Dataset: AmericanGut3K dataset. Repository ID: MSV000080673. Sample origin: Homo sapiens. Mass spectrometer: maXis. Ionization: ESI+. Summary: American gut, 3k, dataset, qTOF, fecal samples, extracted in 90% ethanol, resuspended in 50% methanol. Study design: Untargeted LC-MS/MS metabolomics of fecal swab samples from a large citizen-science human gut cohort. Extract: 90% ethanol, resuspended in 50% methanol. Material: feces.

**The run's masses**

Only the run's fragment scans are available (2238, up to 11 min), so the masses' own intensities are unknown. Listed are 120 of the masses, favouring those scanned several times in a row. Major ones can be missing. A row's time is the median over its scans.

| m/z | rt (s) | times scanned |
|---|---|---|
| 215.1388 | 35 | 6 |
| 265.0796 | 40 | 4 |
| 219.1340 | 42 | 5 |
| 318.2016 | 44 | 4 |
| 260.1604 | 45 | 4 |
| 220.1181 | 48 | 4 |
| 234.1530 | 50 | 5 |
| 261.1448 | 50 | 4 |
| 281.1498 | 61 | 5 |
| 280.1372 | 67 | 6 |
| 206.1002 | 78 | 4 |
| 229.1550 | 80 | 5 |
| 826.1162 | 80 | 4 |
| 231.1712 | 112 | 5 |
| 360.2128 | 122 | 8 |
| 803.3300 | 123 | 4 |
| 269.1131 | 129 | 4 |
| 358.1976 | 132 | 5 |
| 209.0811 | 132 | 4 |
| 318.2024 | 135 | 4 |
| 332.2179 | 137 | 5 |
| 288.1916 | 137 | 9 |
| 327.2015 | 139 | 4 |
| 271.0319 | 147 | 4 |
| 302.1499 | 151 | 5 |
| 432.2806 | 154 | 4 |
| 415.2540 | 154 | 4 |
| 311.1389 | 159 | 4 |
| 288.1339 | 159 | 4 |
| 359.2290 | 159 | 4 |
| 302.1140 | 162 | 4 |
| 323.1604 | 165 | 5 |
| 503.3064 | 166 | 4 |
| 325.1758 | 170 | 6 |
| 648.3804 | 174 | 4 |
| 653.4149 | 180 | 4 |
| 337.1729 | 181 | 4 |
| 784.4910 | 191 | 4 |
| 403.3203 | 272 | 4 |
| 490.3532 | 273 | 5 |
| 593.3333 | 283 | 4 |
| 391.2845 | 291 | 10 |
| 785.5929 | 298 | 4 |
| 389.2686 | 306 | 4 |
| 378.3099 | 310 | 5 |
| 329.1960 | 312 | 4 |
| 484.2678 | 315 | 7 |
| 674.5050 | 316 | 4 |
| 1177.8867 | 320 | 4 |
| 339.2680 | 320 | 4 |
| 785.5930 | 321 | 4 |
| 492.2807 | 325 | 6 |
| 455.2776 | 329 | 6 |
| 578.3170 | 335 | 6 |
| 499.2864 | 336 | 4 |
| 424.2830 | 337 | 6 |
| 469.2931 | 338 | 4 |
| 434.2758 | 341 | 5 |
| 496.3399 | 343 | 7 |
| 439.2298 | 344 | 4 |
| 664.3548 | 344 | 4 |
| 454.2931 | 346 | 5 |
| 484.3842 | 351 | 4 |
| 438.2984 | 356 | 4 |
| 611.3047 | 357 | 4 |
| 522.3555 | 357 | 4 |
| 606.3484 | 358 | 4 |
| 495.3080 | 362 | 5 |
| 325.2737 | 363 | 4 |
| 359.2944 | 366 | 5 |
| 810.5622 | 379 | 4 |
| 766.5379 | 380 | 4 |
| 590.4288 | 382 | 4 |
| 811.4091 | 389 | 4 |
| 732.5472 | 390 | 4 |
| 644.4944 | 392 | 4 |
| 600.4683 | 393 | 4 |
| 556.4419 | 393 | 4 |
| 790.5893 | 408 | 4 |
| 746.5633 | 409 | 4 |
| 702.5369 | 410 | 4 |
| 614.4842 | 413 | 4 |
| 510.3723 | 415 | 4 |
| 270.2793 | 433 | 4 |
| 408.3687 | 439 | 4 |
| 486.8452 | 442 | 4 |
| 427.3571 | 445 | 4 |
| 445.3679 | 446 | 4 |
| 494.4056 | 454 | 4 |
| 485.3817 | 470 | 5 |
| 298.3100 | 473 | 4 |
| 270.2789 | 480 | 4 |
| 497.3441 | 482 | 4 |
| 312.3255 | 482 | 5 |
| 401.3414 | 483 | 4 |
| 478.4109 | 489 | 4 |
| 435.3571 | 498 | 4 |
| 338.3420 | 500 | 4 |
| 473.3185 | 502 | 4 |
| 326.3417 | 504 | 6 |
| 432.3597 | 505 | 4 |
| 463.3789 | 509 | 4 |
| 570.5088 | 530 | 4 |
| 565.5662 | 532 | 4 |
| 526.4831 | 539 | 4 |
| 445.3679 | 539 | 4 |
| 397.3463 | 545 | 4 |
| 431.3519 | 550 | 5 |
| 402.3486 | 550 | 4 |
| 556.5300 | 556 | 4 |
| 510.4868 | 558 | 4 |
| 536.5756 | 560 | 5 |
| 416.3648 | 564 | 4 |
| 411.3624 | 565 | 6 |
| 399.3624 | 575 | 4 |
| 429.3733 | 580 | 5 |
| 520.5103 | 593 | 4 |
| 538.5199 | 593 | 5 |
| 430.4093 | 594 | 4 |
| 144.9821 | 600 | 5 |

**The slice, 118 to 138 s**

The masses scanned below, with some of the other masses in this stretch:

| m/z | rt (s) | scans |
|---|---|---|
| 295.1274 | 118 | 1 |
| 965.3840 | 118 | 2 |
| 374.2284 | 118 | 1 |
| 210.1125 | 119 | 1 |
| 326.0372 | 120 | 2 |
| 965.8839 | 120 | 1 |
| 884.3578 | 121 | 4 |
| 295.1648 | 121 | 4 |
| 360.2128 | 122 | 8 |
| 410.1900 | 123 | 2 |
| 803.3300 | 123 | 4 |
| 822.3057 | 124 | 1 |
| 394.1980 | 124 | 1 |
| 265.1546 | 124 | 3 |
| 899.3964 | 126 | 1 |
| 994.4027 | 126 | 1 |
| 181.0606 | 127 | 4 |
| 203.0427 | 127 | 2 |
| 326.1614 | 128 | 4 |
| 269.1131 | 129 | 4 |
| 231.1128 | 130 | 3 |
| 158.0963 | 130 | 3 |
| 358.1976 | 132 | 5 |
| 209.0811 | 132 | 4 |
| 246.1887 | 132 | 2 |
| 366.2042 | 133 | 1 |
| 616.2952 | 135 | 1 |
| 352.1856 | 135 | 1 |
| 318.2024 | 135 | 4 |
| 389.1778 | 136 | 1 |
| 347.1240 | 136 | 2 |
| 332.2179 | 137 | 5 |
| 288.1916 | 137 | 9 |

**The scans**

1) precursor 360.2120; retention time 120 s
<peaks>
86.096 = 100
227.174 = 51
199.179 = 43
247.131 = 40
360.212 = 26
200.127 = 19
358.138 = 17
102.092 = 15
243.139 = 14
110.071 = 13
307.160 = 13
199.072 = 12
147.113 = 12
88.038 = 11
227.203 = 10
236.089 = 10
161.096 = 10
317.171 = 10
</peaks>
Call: Ion formula probably C16H30N3O6+. A better scan would help confirm this. Estimated probability 0.66.
Peak formulas, by exact mass:
  86.096 C5H12N+
  102.092 C5H12NO+
  110.071 C5H8N3+
  147.113 C6H15N2O2+
  161.096 C11H13O+
  199.072 C8H11N2O4+
  200.127 C10H18NO3+
  247.131 C13H17N3O2+•
  317.171 C14H25N2O6+
  360.212 precursor
Candidates for C16H29N3O6 [M+H]+, with the chance of each:
  Leu-Val-Glu, CC(C)CC(N)C(=O)NC(C(=O)NC(CCC(=O)O)C(=O)O)C(C)C 0.09
  Val-Leu-Glu, CC(C)CC(NC(=O)C(N)C(C)C)C(=O)NC(CCC(=O)O)C(=O)O 0.05
  Ile-Val-Glu, CCC(C)C(N)C(=O)NC(C(=O)NC(CCC(=O)O)C(=O)O)C(C)C 0.04
  none of these 0.82

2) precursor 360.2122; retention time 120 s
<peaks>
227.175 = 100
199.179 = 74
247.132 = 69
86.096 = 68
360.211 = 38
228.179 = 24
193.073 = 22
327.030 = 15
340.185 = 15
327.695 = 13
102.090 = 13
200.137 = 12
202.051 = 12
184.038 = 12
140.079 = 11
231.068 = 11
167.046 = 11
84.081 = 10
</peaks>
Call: Ion formula probably C16H30N3O6+. Estimated probability 0.58.
Peak formulas, by exact mass:
  84.081 C5H10N+
  86.096 C5H12N+
  167.046 C7H7N2O3+
  193.073 C10H11NO3+•
  227.175 C12H23N2O2+
  247.132 C13H17N3O2+•
  360.211 precursor
Candidates for C16H29N3O6 [M+H]+, with the chance of each:
  Leu-Leu-Asp, CC(C)CC(N)C(=O)NC(CC(C)C)C(=O)NC(CC(=O)O)C(=O)O 0.14
  Ile-Leu-Asp, CCC(C)C(N)C(=O)NC(CC(C)C)C(=O)NC(CC(=O)O)C(=O)O 0.10
  Ile-Ile-Asp, CCC(C)C(N)C(=O)NC(C(=O)NC(CC(=O)O)C(=O)O)C(C)CC 0.09
  Leu-Ile-Asp, CCC(C)C(NC(=O)C(N)CC(C)C)C(=O)NC(CC(=O)O)C(=O)O 0.07
  none of these 0.60

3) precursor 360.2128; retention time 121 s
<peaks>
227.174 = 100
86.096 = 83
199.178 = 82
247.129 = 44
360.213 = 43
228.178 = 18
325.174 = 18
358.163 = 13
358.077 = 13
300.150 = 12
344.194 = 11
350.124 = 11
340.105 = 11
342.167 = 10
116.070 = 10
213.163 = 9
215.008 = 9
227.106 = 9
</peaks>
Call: Ion formula probably C16H30N3O6+. Estimated probability 0.68.
Peak formulas, by exact mass:
  86.096 C5H12N+
  116.070 C5H10NO2+
  227.106 C15H15O2+
  227.174 C12H23N2O2+
  247.129 C10H19N2O5+
  325.174 C16H25N2O5+
  344.194 C16H28N2O6+•
  360.213 precursor
Candidates for C16H29N3O6 [M+H]+, with the chance of each:
  Leu-Leu-Asp, CC(C)CC(N)C(=O)NC(CC(C)C)C(=O)NC(CC(=O)O)C(=O)O 0.15
  Ile-Leu-Asp, CCC(C)C(N)C(=O)NC(CC(C)C)C(=O)NC(CC(=O)O)C(=O)O 0.11
  Ile-Ile-Asp, CCC(C)C(N)C(=O)NC(C(=O)NC(CC(=O)O)C(=O)O)C(C)CC 0.10
  Leu-Ile-Asp, CCC(C)C(NC(=O)C(N)CC(C)C)C(=O)NC(CC(=O)O)C(=O)O 0.09
  none of these 0.55

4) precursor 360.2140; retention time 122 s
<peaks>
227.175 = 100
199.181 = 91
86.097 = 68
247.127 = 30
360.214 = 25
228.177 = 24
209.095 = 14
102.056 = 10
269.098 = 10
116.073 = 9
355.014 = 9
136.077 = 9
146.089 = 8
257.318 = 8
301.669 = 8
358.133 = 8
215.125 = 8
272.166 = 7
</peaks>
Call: Low-mass fragments fit 86.097 C5H12N+. Commonly read as 86.097 (leucine or isoleucine immonium), though other structures fit. Tentative formulas, best first: C16H30N3O6+, score 0.20. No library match.

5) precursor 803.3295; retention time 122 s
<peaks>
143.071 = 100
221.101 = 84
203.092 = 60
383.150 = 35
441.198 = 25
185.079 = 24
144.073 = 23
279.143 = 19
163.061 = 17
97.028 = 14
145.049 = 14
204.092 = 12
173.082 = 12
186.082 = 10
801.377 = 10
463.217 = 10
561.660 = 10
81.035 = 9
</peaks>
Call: Low-mass fragments fit 143.071 C7H11O3+, 97.028 C5H5O2+. No confident formula. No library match.

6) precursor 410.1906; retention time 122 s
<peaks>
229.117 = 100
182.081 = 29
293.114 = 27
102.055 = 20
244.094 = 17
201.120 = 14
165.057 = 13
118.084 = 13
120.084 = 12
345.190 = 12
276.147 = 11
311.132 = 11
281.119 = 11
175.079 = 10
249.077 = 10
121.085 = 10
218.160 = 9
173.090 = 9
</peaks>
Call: Low-mass fragments fit 102.055 C4H8NO2+. No confident formula. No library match.

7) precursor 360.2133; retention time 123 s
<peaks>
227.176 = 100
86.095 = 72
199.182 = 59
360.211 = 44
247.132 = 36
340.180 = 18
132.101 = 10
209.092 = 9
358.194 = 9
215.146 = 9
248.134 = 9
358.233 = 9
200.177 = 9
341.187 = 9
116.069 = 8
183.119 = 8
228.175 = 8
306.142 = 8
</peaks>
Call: Ion formula probably C16H30N3O6+.

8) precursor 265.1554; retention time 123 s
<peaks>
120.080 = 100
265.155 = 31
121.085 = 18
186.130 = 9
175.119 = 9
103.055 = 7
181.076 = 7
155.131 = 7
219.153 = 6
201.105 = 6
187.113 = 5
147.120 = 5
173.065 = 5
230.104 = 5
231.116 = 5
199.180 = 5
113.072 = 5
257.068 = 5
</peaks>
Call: C14H21N2O3+; most likely C14H20N2O3 as [M+H]+. No structure assigned. Estimated probability 0.77. Likely class: Carboxylic acids and derivatives.
Peak formulas, by exact mass:
  113.072 C5H9N2O+
  120.080 C8H10N+
  181.076 C12H9N2+
  265.155 precursor
Candidates for C14H20N2O3 [M+H]+, with the chance of each:
  Phenylalanylvaline, CC(C)C(NC(=O)C(N)Cc1ccccc1)C(=O)O 0.14
  none of these 0.86

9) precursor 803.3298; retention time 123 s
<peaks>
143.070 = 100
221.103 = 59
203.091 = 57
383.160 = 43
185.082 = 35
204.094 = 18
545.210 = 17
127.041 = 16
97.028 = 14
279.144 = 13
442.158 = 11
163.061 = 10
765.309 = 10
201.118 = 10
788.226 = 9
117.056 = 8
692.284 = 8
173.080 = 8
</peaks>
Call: Low-mass fragments fit 143.070 C7H11O3+. No confident formula. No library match.

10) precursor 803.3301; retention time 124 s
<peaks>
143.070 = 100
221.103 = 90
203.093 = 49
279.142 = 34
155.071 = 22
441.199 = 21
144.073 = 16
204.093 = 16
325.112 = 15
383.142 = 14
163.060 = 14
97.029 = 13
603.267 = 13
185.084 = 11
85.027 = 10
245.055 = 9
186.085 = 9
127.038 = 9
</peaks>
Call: Low-mass fragments fit 143.070 C7H11O3+. No confident formula. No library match.

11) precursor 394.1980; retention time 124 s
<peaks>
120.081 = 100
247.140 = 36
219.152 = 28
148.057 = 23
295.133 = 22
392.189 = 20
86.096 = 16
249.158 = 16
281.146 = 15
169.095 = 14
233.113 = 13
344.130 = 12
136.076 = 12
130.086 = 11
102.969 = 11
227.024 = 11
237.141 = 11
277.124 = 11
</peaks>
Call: Ion formula probably C19H28N3O6+. Estimated probability 0.59.
Peak formulas, by exact mass:
  86.096 C5H12N+
  120.081 C8H10N+
  130.086 C6H12NO2+
  136.076 C8H10NO+
  233.113 C9H17N2O5+

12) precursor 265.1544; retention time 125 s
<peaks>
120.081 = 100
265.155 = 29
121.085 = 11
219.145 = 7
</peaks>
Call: Tentatively Phenylalanylvaline, CC(C)C(NC(=O)C(N)Cc1ccccc1)C(=O)O or a related isomer (C14H20N2O3, [M+H]+). A better scan would help confirm this. Estimated probability 0.54.
Peak formulas, by exact mass:
  120.081 C8H10N+
  265.155 precursor
Candidates for C14H20N2O3 [M+H]+, with the chance of each:
  Phenylalanylvaline, CC(C)C(NC(=O)C(N)Cc1ccccc1)C(=O)O 0.29
  none of these 0.71

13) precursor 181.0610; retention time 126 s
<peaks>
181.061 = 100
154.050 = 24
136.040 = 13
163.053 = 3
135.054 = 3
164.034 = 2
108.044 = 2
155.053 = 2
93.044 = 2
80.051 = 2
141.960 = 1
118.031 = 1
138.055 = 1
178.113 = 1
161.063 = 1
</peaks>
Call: C8H9N2O3+; most likely C8H8N2O3 as [M+H]+. No structure assigned. A better scan would help confirm this. Estimated probability 0.88.
Peak formulas, by exact mass:
  93.044 C5H5N2+
  108.044 C6H6NO+
  136.040 C7H6NO2+
  138.055 C7H8NO2+
  154.050 C7H8NO3+
  164.034 C8H6NO3+
  181.061 precursor
Candidates for C8H8N2O3 [M+H]+, with the chance of each:
  2-(2-carbamoyl-4-pyridinyl)acetic acid, NC(=O)c1cc(CC(=O)O)ccn1 0.13
  2-(6-carbamoyl-3-pyridinyl)acetic acid, NC(=O)c1ccc(CC(=O)O)cn1 0.08
  none of these 0.79

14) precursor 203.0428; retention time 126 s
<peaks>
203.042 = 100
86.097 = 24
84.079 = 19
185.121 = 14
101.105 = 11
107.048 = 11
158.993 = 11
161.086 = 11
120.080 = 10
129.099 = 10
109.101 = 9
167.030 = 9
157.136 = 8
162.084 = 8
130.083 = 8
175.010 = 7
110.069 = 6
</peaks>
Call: Comes out with scan 13, and together they fit one molecule, C8H8N2O3, as [M+H]+ there and [M+Na]+ here. So this ion is probably C8H8N2NaO3+.

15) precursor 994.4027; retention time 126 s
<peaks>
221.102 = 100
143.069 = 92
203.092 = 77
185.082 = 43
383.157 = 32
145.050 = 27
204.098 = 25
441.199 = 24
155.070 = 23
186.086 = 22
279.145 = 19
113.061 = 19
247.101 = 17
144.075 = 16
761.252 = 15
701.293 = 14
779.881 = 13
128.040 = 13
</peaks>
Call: Low-mass fragments fit 145.050 C6H9O4+. No confident formula. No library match.

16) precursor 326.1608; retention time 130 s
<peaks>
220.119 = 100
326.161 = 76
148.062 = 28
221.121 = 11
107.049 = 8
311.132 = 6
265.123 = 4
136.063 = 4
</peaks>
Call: Low-mass fragments fit 148.062 C6H6N5+, 107.049 C7H7O+. Tentative formulas, best first: C17H28NOS2+, score 0.08. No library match.

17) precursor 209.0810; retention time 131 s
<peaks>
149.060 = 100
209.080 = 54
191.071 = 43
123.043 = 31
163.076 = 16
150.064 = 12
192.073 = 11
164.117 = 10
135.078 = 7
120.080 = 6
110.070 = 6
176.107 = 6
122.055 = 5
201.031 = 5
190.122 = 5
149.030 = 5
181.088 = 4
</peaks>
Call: C11H13O4+; most likely C11H12O4 as [M+H]+. No structure assigned. A better scan would help confirm this. Estimated probability 0.80.
Peak formulas, by exact mass:
  123.043 C7H7O2+
  149.060 C9H9O2+
  209.080 precursor
Candidates for C11H12O4 [M+H]+, with the chance of each:
  5-(3,4-Dihydroxybenzyl)-4,5-dihydrofuran-2(3H)-one, O=C1CCC(Cc2ccc(O)c(O)c2)O1 0.12
  none of these 0.88

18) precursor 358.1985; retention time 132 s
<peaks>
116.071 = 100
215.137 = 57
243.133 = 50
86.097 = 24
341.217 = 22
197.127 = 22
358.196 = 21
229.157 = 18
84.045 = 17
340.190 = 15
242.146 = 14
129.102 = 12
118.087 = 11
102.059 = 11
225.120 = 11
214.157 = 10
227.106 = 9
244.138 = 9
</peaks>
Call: Ion formula probably C16H28N3O6+. A better scan would help confirm this. Estimated probability 0.89.
Peak formulas, by exact mass:
  84.045 C4H6NO+
  86.097 C5H12N+
  116.071 C5H10NO2+
  118.087 C5H12NO2+
  129.102 C6H13N2O+
  227.106 C15H15O2+
  229.157 C14H19N3+•
  243.133 C11H19N2O4+
  358.196 precursor
Candidates for C16H27N3O6 [M+H]+, with the chance of each:
  Ile-Glu-Pro, CCC(C)C(N)C(=O)NC(CCC(=O)O)C(=O)N1CCCC1C(=O)O 0.11
  Glu-Ile-Pro, CCC(C)C(NC(=O)C(N)CCC(=O)O)C(=O)N1CCCC1C(=O)O 0.10
  Glu-Leu-Pro, CC(C)CC(NC(=O)C(N)CCC(=O)O)C(=O)N1CCCC1C(=O)O 0.06
  Leu-Glu-Pro, CC(C)CC(N)C(=O)NC(CCC(=O)O)C(=O)N1CCCC1C(=O)O 0.04
  none of these 0.69

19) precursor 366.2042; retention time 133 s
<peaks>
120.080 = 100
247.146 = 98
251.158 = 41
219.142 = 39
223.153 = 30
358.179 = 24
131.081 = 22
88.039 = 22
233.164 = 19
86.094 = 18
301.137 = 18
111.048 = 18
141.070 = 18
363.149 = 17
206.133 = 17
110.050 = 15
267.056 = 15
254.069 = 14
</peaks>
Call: Ion formula probably C18H28N3O5+. A better scan would help confirm this.

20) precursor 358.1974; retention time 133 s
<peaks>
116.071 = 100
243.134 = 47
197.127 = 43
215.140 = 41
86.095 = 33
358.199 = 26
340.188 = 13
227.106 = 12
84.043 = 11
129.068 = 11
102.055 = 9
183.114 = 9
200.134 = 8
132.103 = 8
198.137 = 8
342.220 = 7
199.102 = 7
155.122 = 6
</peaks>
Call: C16H28N3O6+; most likely C16H27N3O6 as [M+H]+. No structure assigned. A better scan would help confirm this. Estimated probability 0.73.
Peak formulas, by exact mass:
  84.043 C4H6NO+
  102.055 C4H8NO2+
  116.071 C5H10NO2+
  227.106 C15H15O2+
  243.134 C11H19N2O4+
  340.188 C16H26N3O5+
  358.199 precursor
Candidates for C16H27N3O6 [M+H]+, with the chance of each:
  Ile-Glu-Pro, CCC(C)C(N)C(=O)NC(CCC(=O)O)C(=O)N1CCCC1C(=O)O 0.11
  Glu-Ile-Pro, CCC(C)C(NC(=O)C(N)CCC(=O)O)C(=O)N1CCCC1C(=O)O 0.10
  Glu-Leu-Pro, CC(C)CC(NC(=O)C(N)CCC(=O)O)C(=O)N1CCCC1C(=O)O 0.06
  Leu-Glu-Pro, CC(C)CC(N)C(=O)NC(CCC(=O)O)C(=O)N1CCCC1C(=O)O 0.04
  none of these 0.69

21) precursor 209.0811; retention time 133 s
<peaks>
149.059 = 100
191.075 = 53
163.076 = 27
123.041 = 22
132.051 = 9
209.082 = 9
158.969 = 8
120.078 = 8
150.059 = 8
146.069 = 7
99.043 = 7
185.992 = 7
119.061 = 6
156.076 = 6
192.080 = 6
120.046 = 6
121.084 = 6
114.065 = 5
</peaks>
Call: Composition C11H13O4+; not identified further. A better scan would help confirm this.

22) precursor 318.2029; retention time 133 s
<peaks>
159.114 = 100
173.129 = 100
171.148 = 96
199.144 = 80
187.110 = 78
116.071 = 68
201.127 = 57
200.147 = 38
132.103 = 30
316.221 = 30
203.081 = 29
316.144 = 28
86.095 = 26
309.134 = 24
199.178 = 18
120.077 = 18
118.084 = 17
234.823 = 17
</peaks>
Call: C14H28N3O5+; most likely C14H27N3O5 as [M+H]+. No structure assigned.

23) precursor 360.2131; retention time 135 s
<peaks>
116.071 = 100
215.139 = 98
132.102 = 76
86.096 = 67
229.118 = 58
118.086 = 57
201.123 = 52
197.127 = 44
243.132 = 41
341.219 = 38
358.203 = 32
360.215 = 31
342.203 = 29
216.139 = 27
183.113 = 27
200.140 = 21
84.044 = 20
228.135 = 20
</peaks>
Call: C16H30N3O6+; most likely C16H29N3O6 as [M+H]+. No structure assigned. Estimated probability 0.98.
Peak formulas, by exact mass:
  84.044 C4H6NO+
  86.096 C5H12N+
  116.071 C5H10NO2+
  118.086 C5H12NO2+
  132.102 C6H14NO2+
  183.113 C9H15N2O2+
  201.123 C9H17N2O3+
  215.139 C10H19N2O3+
  216.139 C14H18NO+
  228.135 C10H18N3O3+
  229.118 C10H17N2O4+
  342.203 C16H28N3O5+
  360.215 precursor
Candidates for C16H29N3O6 [M+H]+, with the chance of each:
  Glu-Val-Leu, CC(C)CC(NC(=O)C(NC(=O)C(N)CCC(=O)O)C(C)C)C(=O)O 0.07
  Glu-Leu-Val, CC(C)CC(NC(=O)C(N)CCC(=O)O)C(=O)NC(C(=O)O)C(C)C 0.06
  Glu-Ile-Val, CCC(C)C(NC(=O)C(N)CCC(=O)O)C(=O)NC(C(=O)O)C(C)C 0.04
  Glu-Val-Ile, CCC(C)C(NC(=O)C(NC(=O)C(N)CCC(=O)O)C(C)C)C(=O)O 0.03
  none of these 0.80

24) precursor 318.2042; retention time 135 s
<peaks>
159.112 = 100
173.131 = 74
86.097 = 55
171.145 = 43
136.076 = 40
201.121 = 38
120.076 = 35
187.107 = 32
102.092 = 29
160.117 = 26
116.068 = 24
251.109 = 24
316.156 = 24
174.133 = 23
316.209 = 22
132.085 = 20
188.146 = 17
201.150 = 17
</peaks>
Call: Low-mass fragments fit 136.076 C8H10NO+, 102.092 C5H12NO+, 86.097 C5H12N+. Commonly read as 136.076 (tyrosine immonium), though other structures fit. No confident formula. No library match.

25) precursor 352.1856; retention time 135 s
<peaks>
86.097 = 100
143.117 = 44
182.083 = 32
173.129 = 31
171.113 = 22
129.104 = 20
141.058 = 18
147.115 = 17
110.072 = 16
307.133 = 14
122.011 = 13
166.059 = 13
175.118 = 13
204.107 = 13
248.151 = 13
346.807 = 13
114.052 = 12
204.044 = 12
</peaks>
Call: Ion formula probably C15H27N3NaO5+. Another ion of the same compound would help confirm this. Estimated probability 0.52.
Peak formulas, by exact mass:
  86.097 C5H12N+
  110.072 C5H8N3+
  114.052 C3H9NNaO2+
  141.058 C10H7N+•
  143.117 C7H15N2O+
  166.059 C5H9N3NaO2+
  171.113 C8H15N2O2+
  182.083 C12H10N2+•
  248.151 C14H20N2O2+•

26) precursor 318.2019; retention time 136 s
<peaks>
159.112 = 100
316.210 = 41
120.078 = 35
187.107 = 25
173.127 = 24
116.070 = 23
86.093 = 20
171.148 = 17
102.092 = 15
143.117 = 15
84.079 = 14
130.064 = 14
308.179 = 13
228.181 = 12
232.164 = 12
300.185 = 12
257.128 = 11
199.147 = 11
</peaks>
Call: Ion formula probably C14H28N3O5+. A better scan would help confirm this.

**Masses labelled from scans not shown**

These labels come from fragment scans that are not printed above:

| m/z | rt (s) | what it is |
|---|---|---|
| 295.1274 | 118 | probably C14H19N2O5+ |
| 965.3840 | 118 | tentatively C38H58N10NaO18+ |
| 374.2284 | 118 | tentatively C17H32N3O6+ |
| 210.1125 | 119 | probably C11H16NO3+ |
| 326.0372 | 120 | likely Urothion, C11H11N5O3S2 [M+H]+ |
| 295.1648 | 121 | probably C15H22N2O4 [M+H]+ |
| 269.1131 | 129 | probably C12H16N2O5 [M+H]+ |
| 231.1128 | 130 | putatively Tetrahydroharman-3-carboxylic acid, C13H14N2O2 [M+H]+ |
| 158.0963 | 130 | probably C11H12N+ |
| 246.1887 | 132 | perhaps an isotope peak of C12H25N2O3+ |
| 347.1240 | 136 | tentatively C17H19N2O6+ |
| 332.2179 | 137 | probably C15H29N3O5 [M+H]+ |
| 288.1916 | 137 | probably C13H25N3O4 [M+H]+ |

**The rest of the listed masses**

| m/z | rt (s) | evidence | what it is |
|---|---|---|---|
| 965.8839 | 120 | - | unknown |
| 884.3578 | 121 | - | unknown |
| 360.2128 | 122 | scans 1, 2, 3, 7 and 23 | probably C16H29N3O6 [M+H]+ |
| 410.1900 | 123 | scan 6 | unknown |
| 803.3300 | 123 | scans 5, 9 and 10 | unknown |
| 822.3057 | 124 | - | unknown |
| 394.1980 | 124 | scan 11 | tentatively C19H28N3O6+ |
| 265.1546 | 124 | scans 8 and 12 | tentatively Phenylalanylvaline or an isomer, C14H20N2O3 [M+H]+ |
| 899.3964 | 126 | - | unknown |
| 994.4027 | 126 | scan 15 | unknown |
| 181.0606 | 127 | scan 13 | probably C8H8N2O3 [M+H]+ |
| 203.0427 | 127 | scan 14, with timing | probably [M+Na]+ of the molecule that gives 181.0606 (C8H8N2O3) |
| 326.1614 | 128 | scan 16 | unknown |
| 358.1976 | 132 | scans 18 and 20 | probably C16H27N3O6 [M+H]+ |
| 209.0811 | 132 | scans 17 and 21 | probably C11H12O4 [M+H]+ |
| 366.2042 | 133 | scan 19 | tentatively C18H28N3O5+ |
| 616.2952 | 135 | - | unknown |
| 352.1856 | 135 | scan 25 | tentatively C15H27N3NaO5+ |
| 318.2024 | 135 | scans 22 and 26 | probably C14H27N3O5 [M+H]+ |
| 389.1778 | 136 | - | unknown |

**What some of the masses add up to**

- At 127 s, 2 masses probably come from one molecule, C8H8N2O3: 181.0606 [M+H]+ and 203.0427 [M+Na]+.